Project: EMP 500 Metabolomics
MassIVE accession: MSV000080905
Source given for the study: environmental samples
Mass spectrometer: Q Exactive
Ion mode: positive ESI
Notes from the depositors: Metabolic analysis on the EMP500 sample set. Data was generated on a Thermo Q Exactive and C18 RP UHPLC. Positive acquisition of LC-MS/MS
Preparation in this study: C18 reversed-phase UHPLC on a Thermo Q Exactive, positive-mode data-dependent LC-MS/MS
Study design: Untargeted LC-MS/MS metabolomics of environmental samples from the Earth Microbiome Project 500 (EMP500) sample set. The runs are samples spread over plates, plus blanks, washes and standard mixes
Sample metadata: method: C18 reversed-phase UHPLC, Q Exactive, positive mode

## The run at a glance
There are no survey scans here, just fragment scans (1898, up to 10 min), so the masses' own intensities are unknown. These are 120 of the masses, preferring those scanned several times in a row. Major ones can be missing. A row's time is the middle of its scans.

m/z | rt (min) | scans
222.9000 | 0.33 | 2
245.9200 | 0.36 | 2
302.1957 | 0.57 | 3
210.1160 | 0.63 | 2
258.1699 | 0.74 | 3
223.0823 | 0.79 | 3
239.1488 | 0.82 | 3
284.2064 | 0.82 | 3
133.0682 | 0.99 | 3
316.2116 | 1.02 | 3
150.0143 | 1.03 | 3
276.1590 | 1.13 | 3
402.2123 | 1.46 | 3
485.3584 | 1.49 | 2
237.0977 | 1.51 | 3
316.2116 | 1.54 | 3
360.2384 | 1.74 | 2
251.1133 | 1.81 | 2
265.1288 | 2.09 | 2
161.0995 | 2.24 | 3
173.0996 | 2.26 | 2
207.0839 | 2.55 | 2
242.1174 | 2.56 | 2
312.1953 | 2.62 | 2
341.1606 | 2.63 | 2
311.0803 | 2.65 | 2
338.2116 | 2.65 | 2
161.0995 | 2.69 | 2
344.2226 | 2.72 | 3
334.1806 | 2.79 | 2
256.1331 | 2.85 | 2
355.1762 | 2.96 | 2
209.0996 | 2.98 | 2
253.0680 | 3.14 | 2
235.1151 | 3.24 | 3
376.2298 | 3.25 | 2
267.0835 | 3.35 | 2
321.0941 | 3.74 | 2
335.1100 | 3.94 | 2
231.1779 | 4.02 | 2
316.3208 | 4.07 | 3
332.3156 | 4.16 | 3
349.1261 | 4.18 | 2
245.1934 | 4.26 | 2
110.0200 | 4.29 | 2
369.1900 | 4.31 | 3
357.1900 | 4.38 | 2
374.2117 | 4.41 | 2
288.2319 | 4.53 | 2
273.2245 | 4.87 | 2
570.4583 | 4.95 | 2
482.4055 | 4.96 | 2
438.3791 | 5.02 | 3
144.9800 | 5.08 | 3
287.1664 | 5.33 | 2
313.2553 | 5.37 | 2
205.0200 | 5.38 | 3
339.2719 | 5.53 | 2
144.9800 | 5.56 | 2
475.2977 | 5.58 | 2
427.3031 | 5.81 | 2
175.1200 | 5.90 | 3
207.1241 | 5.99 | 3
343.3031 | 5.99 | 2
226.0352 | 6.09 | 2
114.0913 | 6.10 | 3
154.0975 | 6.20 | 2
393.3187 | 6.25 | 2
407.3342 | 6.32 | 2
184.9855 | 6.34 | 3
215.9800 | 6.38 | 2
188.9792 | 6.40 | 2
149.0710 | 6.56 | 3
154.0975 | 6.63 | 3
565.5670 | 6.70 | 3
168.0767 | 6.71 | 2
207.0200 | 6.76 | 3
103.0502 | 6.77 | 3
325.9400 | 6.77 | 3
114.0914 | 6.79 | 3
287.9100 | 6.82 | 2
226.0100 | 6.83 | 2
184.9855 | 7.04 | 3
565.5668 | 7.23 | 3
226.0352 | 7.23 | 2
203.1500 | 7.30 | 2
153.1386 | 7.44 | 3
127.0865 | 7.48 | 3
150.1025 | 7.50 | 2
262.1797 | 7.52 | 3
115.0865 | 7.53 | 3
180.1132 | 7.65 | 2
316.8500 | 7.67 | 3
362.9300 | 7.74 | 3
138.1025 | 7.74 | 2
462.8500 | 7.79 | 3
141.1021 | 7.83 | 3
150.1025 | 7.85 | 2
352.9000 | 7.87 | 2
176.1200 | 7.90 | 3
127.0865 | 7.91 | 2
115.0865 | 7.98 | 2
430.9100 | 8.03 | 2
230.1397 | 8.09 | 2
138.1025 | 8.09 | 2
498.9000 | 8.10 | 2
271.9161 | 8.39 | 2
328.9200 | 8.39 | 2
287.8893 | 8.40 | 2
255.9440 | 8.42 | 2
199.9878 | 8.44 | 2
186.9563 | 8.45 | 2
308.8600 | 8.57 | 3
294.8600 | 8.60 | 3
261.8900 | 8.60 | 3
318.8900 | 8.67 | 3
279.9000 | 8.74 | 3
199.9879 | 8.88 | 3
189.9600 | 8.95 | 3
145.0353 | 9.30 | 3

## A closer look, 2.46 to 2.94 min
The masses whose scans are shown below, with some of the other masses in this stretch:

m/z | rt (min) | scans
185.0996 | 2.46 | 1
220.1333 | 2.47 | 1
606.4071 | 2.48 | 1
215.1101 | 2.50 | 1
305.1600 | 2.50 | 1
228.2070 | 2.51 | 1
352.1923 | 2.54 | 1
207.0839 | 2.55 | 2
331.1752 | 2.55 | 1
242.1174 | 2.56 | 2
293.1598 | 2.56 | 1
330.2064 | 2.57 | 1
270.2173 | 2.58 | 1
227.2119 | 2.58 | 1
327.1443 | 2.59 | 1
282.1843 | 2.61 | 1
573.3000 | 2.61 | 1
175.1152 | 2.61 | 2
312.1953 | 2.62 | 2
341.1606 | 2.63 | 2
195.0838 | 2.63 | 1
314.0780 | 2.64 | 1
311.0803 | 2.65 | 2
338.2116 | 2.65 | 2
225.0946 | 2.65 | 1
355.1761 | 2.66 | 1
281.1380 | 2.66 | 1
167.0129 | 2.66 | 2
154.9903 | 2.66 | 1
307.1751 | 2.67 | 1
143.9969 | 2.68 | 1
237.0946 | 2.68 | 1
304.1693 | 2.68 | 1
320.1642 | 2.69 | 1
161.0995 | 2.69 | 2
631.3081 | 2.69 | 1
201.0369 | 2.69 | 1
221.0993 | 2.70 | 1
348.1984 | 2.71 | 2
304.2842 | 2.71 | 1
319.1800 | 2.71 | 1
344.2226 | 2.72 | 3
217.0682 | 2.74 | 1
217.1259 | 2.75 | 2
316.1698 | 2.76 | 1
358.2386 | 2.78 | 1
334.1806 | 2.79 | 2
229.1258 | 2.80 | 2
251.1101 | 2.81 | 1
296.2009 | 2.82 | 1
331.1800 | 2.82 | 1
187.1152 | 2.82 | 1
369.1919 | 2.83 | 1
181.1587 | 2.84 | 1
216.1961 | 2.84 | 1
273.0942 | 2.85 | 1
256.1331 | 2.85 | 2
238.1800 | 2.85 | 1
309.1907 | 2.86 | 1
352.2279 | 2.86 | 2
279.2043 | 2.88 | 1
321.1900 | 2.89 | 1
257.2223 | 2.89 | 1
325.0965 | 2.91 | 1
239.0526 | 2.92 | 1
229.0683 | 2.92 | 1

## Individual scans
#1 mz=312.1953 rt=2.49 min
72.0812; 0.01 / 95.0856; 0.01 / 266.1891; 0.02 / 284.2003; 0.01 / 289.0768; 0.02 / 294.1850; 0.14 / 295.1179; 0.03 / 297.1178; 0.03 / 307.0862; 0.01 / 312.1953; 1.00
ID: Best ion formula, uncertain: C20H26NO2+.
Chance of each structure for C20H25NO2 [M+H]+: Spiradine A, C=C1CC23CC4(O)C5C6(C)CCCC57C(C2CC1C(=O)C37)N4C6, p=0.14; C=C1CC23CC4C5C6(C)CC(O)CC57C(C2C(=O)C1CC37)N4C6, p=0.07; 5-Ketokobusine, C=C1C(=O)C23CC4C5C6(C)CCCC57C(C2CC1C(O)C37)N4C6, p=0.04; other, p=0.75

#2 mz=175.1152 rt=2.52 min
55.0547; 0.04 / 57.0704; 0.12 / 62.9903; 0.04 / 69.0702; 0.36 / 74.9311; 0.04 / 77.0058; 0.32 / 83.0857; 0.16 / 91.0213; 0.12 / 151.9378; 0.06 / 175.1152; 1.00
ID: Ion C9H19OS+, likely [M+H]+ of C9H18OS; structure open.

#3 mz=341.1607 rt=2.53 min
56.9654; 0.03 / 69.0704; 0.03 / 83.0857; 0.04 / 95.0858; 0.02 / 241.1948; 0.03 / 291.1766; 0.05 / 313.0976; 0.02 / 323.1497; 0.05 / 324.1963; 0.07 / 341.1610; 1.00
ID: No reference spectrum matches. No formula scored well. Precursor loses H2O to 323.1497. Fragments with one fitting formula: 95.0858 C7H11+, 83.0857 C6H11+, 69.0704 C5H9+.

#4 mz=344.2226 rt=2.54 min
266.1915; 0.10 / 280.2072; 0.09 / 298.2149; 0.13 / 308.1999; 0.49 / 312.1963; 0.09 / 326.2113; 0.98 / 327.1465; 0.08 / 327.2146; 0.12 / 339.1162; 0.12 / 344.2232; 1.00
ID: Ion C21H30NO3+, likely [M+H]+ of C21H29NO3; structure open.

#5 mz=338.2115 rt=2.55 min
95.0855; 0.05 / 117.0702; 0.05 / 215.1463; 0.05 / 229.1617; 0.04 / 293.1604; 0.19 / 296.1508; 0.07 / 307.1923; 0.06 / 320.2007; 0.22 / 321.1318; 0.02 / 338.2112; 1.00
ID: Best ion formula, uncertain: C22H28NO2+.

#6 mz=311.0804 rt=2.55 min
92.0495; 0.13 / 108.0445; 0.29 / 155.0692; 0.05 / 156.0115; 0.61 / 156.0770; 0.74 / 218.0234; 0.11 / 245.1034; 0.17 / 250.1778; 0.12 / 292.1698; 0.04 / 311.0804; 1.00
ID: Neutral formula C12H14N4O4S ([M+H]+); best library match Sulfadimethoxine, SMILES COc1cc(NS(=O)(=O)c2ccc(N)cc2)nc(OC)n1. Belongs to Benzenoids / Benzene and substituted derivatives.

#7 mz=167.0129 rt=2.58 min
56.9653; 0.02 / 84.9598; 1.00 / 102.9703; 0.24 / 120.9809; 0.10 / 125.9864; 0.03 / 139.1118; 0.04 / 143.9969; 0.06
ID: Reads as inorganic or metal-containing ion.

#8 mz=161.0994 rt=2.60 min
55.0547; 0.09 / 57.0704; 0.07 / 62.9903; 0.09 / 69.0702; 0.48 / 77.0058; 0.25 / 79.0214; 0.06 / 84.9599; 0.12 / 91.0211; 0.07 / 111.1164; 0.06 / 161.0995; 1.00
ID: Ion C8H17OS+, likely [M+H]+ of C8H16OS; structure open.
Chance of each structure for C8H16OS [M+H]+: 1-sulfinyloctane, CCCCCCCC=S=O, p=0.22; 3-butyl-1-oxido-2,3,4,5-tetrahydrothiophen-1-ium, CCCCC1CC[S+]([O-])C1, p=0.04; 2,4,6-trimethylthiane 1-oxide, CC1CC(C)S(=O)C(C)C1, p=0.04; other, p=0.70

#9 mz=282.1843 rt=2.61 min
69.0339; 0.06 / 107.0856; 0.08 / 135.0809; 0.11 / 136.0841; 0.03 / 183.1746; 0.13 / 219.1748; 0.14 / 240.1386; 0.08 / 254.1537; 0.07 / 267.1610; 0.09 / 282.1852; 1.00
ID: Best ion formula, uncertain: C19H24NO+. This scan alone may not settle the call.

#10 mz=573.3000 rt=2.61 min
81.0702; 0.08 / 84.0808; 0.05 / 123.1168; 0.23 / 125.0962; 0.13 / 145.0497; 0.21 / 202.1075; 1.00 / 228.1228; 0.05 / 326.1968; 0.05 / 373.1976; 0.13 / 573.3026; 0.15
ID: Best ion formula, uncertain: C23H41N8O9+. The call may need more than this one scan.

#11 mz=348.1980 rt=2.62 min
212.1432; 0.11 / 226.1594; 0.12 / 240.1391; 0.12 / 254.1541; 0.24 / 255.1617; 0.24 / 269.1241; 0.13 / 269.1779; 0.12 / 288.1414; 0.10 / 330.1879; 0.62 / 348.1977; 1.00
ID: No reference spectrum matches. Formula candidates: C20H30NO2S+ 0.76. Top candidate: [M+H]+ of C20H29NO2S. Precursor loses H2O to 330.1879.

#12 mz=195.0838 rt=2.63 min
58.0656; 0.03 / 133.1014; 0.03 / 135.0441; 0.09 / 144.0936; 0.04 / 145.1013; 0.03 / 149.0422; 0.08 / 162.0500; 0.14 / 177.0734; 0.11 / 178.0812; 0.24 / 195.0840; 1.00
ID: Best ion formula, uncertain: C11H15OS+.

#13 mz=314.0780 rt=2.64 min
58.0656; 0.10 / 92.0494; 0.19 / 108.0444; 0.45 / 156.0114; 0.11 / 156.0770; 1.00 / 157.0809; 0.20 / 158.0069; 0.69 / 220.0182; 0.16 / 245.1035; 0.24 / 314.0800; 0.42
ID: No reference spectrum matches. No formula scored well. Fragments with one fitting formula: 156.0770 C6H10N3O2+, 108.0444 C6H6NO+, 92.0494 C6H6N+, 58.0656 C3H8N+.

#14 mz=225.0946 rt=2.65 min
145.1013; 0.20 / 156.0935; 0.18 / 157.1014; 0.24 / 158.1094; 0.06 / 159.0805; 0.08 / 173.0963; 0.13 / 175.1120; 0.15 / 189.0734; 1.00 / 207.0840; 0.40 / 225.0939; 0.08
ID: Composition C12H17O2S+; not identified further.

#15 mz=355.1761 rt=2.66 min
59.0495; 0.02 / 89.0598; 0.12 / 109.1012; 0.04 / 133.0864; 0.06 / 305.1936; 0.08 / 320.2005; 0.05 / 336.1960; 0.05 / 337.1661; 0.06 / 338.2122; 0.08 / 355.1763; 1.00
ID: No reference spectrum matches. No formula scored well. Precursor loses H2O to 337.1661. Fragments with one fitting formula: 133.0864 C6H13O3+, 109.1012 C8H13+, 89.0598 C4H9O2+, 59.0495 C3H7O+. Commonly read as 133.0864 (polyethylene glycol unit), 89.0598 (polyethylene glycol unit), though other structures fit.

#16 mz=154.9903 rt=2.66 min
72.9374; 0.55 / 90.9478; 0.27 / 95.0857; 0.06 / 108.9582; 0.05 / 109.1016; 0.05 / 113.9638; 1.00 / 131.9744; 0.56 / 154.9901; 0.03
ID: Reads as inorganic or metal-containing ion.

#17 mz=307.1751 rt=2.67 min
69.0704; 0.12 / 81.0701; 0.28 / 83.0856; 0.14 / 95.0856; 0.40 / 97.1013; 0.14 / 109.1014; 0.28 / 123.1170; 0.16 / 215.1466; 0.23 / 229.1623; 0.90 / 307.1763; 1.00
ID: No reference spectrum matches. Formula candidates: C15H31O2S2+ 0.38. Fragments with one fitting formula: 123.1170 C9H15+, 109.1014 C8H13+, 97.1013 C7H13+, 95.0856 C7H11+, 81.0701 C6H9+.

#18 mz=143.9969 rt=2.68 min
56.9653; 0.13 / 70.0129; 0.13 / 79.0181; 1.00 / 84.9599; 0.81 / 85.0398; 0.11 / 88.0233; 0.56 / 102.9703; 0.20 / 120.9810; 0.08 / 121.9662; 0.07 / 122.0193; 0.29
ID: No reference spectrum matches. No formula scored well. Fragments with one fitting formula: 79.0181 C5H3O+.

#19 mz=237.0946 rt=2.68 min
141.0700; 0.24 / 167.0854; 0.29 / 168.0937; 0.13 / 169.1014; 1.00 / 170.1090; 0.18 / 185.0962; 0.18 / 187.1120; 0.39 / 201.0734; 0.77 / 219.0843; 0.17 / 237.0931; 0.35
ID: Best ion formula, uncertain: C13H17O2S+.

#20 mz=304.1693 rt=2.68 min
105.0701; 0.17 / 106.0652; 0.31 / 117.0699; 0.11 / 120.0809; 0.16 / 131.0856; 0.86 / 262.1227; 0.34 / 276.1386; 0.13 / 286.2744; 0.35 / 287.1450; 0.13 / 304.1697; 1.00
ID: Best ion formula, uncertain: C21H22NO+.

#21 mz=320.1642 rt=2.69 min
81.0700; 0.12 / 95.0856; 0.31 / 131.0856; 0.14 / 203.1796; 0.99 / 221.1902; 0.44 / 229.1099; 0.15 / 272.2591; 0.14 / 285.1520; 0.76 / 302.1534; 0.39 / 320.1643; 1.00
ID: Best ion formula, uncertain: C21H22NO2+. Another ion of the same compound would help confirm this.

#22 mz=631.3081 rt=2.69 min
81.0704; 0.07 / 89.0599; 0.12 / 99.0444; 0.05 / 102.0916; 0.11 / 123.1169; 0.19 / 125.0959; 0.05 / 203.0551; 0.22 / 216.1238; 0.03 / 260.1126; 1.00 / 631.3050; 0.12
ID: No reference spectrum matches. Formula candidates: C29H47N2O13+ 0.14. Fragments with one fitting formula: 123.1169 C9H15+, 102.0916 C5H12NO+, 89.0599 C4H9O2+, 81.0704 C6H9+.

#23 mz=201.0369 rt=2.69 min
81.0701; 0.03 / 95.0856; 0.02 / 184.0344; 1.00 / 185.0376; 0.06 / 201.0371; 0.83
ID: Composition C12H9OS+; not identified further.
Chance of each structure for C12H8OS [M+H]+: Dibenzothiophene 5-Oxide, [O-][s+]1c2ccccc2c2ccccc21, p=0.47; other, p=0.53

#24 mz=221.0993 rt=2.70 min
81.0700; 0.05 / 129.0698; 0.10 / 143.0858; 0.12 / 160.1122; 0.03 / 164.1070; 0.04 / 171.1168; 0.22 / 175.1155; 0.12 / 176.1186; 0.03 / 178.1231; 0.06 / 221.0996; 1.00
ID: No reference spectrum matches. No formula scored well. Fragments with one fitting formula: 171.1168 C13H15+, 160.1122 C11H14N+, 143.0858 C11H11+, 129.0698 C10H9+, 81.0700 C6H9+.

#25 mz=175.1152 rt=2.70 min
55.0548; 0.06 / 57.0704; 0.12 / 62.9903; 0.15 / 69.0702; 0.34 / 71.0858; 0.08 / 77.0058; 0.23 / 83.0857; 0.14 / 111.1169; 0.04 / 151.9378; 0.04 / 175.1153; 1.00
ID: Ion C9H19OS+, likely [M+H]+ of C9H18OS; structure open.

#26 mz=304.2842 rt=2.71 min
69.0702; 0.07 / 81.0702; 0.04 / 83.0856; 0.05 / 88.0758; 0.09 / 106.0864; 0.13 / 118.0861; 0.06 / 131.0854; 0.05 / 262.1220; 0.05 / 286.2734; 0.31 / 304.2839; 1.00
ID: Best ion formula, uncertain: C17H38NO3+.

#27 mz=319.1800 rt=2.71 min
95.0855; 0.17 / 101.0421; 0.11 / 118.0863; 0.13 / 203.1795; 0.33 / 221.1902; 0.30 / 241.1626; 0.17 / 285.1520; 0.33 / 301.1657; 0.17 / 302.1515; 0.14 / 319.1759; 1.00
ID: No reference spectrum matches. No formula scored well. Fragments with one fitting formula: 118.0863 C5H12NO2+, 95.0855 C7H11+.

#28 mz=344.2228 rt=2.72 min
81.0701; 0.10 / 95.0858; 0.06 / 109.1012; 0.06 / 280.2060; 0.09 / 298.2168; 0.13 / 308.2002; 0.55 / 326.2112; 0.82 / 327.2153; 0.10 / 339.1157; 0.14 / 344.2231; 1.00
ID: Ion C21H30NO3+, likely [M+H]+ of C21H29NO3; structure open.

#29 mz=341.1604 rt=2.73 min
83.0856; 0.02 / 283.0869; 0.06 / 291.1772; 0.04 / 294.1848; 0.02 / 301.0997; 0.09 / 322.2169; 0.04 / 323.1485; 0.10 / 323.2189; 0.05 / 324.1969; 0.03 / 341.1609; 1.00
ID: Best ion formula, uncertain: C18H21N4O3+. The call may need more than this one scan.

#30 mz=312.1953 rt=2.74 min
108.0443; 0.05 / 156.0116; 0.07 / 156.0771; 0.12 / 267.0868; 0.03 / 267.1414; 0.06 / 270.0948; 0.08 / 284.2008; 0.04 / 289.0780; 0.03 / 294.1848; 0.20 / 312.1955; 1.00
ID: Best ion formula, uncertain: C20H26NO2+.

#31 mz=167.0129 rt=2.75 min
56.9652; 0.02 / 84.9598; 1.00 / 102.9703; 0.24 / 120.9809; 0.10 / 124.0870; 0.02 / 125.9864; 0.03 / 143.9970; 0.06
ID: Reads as inorganic or metal-containing ion.

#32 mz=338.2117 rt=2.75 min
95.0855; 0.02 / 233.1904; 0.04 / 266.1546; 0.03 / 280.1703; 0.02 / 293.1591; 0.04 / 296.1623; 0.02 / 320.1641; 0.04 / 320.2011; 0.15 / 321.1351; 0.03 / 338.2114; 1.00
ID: Composition C22H28NO2+; not identified further.

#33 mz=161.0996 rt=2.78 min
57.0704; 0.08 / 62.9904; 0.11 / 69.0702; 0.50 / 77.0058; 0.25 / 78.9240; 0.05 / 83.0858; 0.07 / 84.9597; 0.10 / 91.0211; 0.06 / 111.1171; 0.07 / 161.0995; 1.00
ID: Ion C8H17OS+, likely [M+H]+ of C8H16OS; structure open.
Chance of each structure for C8H16OS [M+H]+: 1-sulfinyloctane, CCCCCCCC=S=O, p=0.22; 3-butyl-1-oxido-2,3,4,5-tetrahydrothiophen-1-ium, CCCCC1CC[S+]([O-])C1, p=0.04; 2,4,6-trimethylthiane 1-oxide, CC1CC(C)S(=O)C(C)C1, p=0.04; other, p=0.70

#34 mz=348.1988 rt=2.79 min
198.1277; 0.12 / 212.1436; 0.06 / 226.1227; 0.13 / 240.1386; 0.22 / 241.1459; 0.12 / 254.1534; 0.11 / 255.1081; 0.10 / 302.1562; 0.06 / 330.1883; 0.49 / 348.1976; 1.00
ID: Best ion formula, uncertain: C20H30NO2S+.

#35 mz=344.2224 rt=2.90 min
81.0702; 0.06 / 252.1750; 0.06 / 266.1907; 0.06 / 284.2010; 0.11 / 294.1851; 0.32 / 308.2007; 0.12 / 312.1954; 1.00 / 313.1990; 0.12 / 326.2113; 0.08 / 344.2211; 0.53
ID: Ion C21H30NO3+, likely [M+H]+ of C21H29NO3; structure open.

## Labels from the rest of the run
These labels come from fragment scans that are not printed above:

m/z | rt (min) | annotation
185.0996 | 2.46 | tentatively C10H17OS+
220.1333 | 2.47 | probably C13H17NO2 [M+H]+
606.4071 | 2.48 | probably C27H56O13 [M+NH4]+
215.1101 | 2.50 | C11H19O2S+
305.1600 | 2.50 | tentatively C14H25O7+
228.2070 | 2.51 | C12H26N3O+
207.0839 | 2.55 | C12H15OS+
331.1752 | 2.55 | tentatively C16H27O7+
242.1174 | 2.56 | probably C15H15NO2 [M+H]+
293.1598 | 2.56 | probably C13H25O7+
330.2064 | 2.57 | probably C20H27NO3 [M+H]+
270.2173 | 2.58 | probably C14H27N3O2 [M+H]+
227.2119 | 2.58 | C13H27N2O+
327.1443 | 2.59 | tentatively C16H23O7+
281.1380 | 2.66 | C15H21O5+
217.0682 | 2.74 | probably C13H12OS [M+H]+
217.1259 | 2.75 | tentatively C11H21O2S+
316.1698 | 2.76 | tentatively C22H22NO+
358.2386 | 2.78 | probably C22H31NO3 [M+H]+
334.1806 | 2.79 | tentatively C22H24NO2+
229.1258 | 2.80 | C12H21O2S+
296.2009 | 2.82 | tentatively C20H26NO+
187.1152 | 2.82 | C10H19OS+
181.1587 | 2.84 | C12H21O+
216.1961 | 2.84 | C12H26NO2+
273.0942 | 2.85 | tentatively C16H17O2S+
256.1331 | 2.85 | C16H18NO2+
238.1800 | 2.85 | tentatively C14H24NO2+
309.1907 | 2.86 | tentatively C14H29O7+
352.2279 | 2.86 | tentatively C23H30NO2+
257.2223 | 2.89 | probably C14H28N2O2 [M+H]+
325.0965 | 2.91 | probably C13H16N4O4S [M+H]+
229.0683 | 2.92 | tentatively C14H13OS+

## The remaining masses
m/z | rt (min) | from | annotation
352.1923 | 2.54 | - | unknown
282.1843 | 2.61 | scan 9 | tentatively C19H24NO+
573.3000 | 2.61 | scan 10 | tentatively C23H41N8O9+
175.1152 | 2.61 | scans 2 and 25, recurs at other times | probably C9H18OS [M+H]+ (perhaps background, or a peak's tail)
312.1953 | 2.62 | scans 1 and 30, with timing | probably [M+H-H2O]+ of the molecule that gives 330.2064 (C20H27NO3)
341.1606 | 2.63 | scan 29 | tentatively C18H21N4O3+
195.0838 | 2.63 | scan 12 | tentatively C11H15OS+
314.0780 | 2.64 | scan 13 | unknown
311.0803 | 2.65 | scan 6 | putatively Sulfadimethoxine, C12H14N4O4S [M+H]+, often an added standard
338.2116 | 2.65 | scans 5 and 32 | tentatively C22H28NO2+
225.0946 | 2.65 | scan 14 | C12H17O2S+
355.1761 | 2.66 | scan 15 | unknown
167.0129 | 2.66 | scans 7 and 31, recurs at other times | probably an inorganic or metal-containing ion (perhaps background, or a peak's tail)
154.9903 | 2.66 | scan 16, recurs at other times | probably an inorganic or metal-containing ion (perhaps background, or a peak's tail)
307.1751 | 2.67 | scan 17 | unknown
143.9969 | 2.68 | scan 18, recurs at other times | unknown (perhaps background, or a peak's tail)
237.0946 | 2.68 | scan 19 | tentatively C13H17O2S+
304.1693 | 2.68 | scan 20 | tentatively C21H22NO+
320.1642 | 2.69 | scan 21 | tentatively C21H22NO2+
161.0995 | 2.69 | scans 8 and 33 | probably C8H16OS [M+H]+
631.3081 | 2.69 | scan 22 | unknown
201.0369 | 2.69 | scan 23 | C12H9OS+
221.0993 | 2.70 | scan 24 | unknown
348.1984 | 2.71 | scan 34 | tentatively C20H30NO2S+
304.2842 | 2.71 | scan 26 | tentatively C17H38NO3+
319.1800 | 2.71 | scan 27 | unknown
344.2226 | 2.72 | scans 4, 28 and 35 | probably C21H29NO3 [M+H]+
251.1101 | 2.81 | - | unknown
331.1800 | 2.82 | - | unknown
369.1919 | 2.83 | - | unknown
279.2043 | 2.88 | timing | probably [M+Na]+ of the molecule that gives 257.2223 (C14H28N2O2)
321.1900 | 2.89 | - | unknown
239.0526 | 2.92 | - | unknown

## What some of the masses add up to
- At 2.57 min, 2 masses probably come from one molecule, C20H27NO3: 330.2064 [M+H]+ and 312.1953 [M+H-H2O]+.
- At 2.89 min, 2 masses probably come from one molecule, C14H28N2O2: 257.2223 [M+H]+ and 279.2043 [M+Na]+.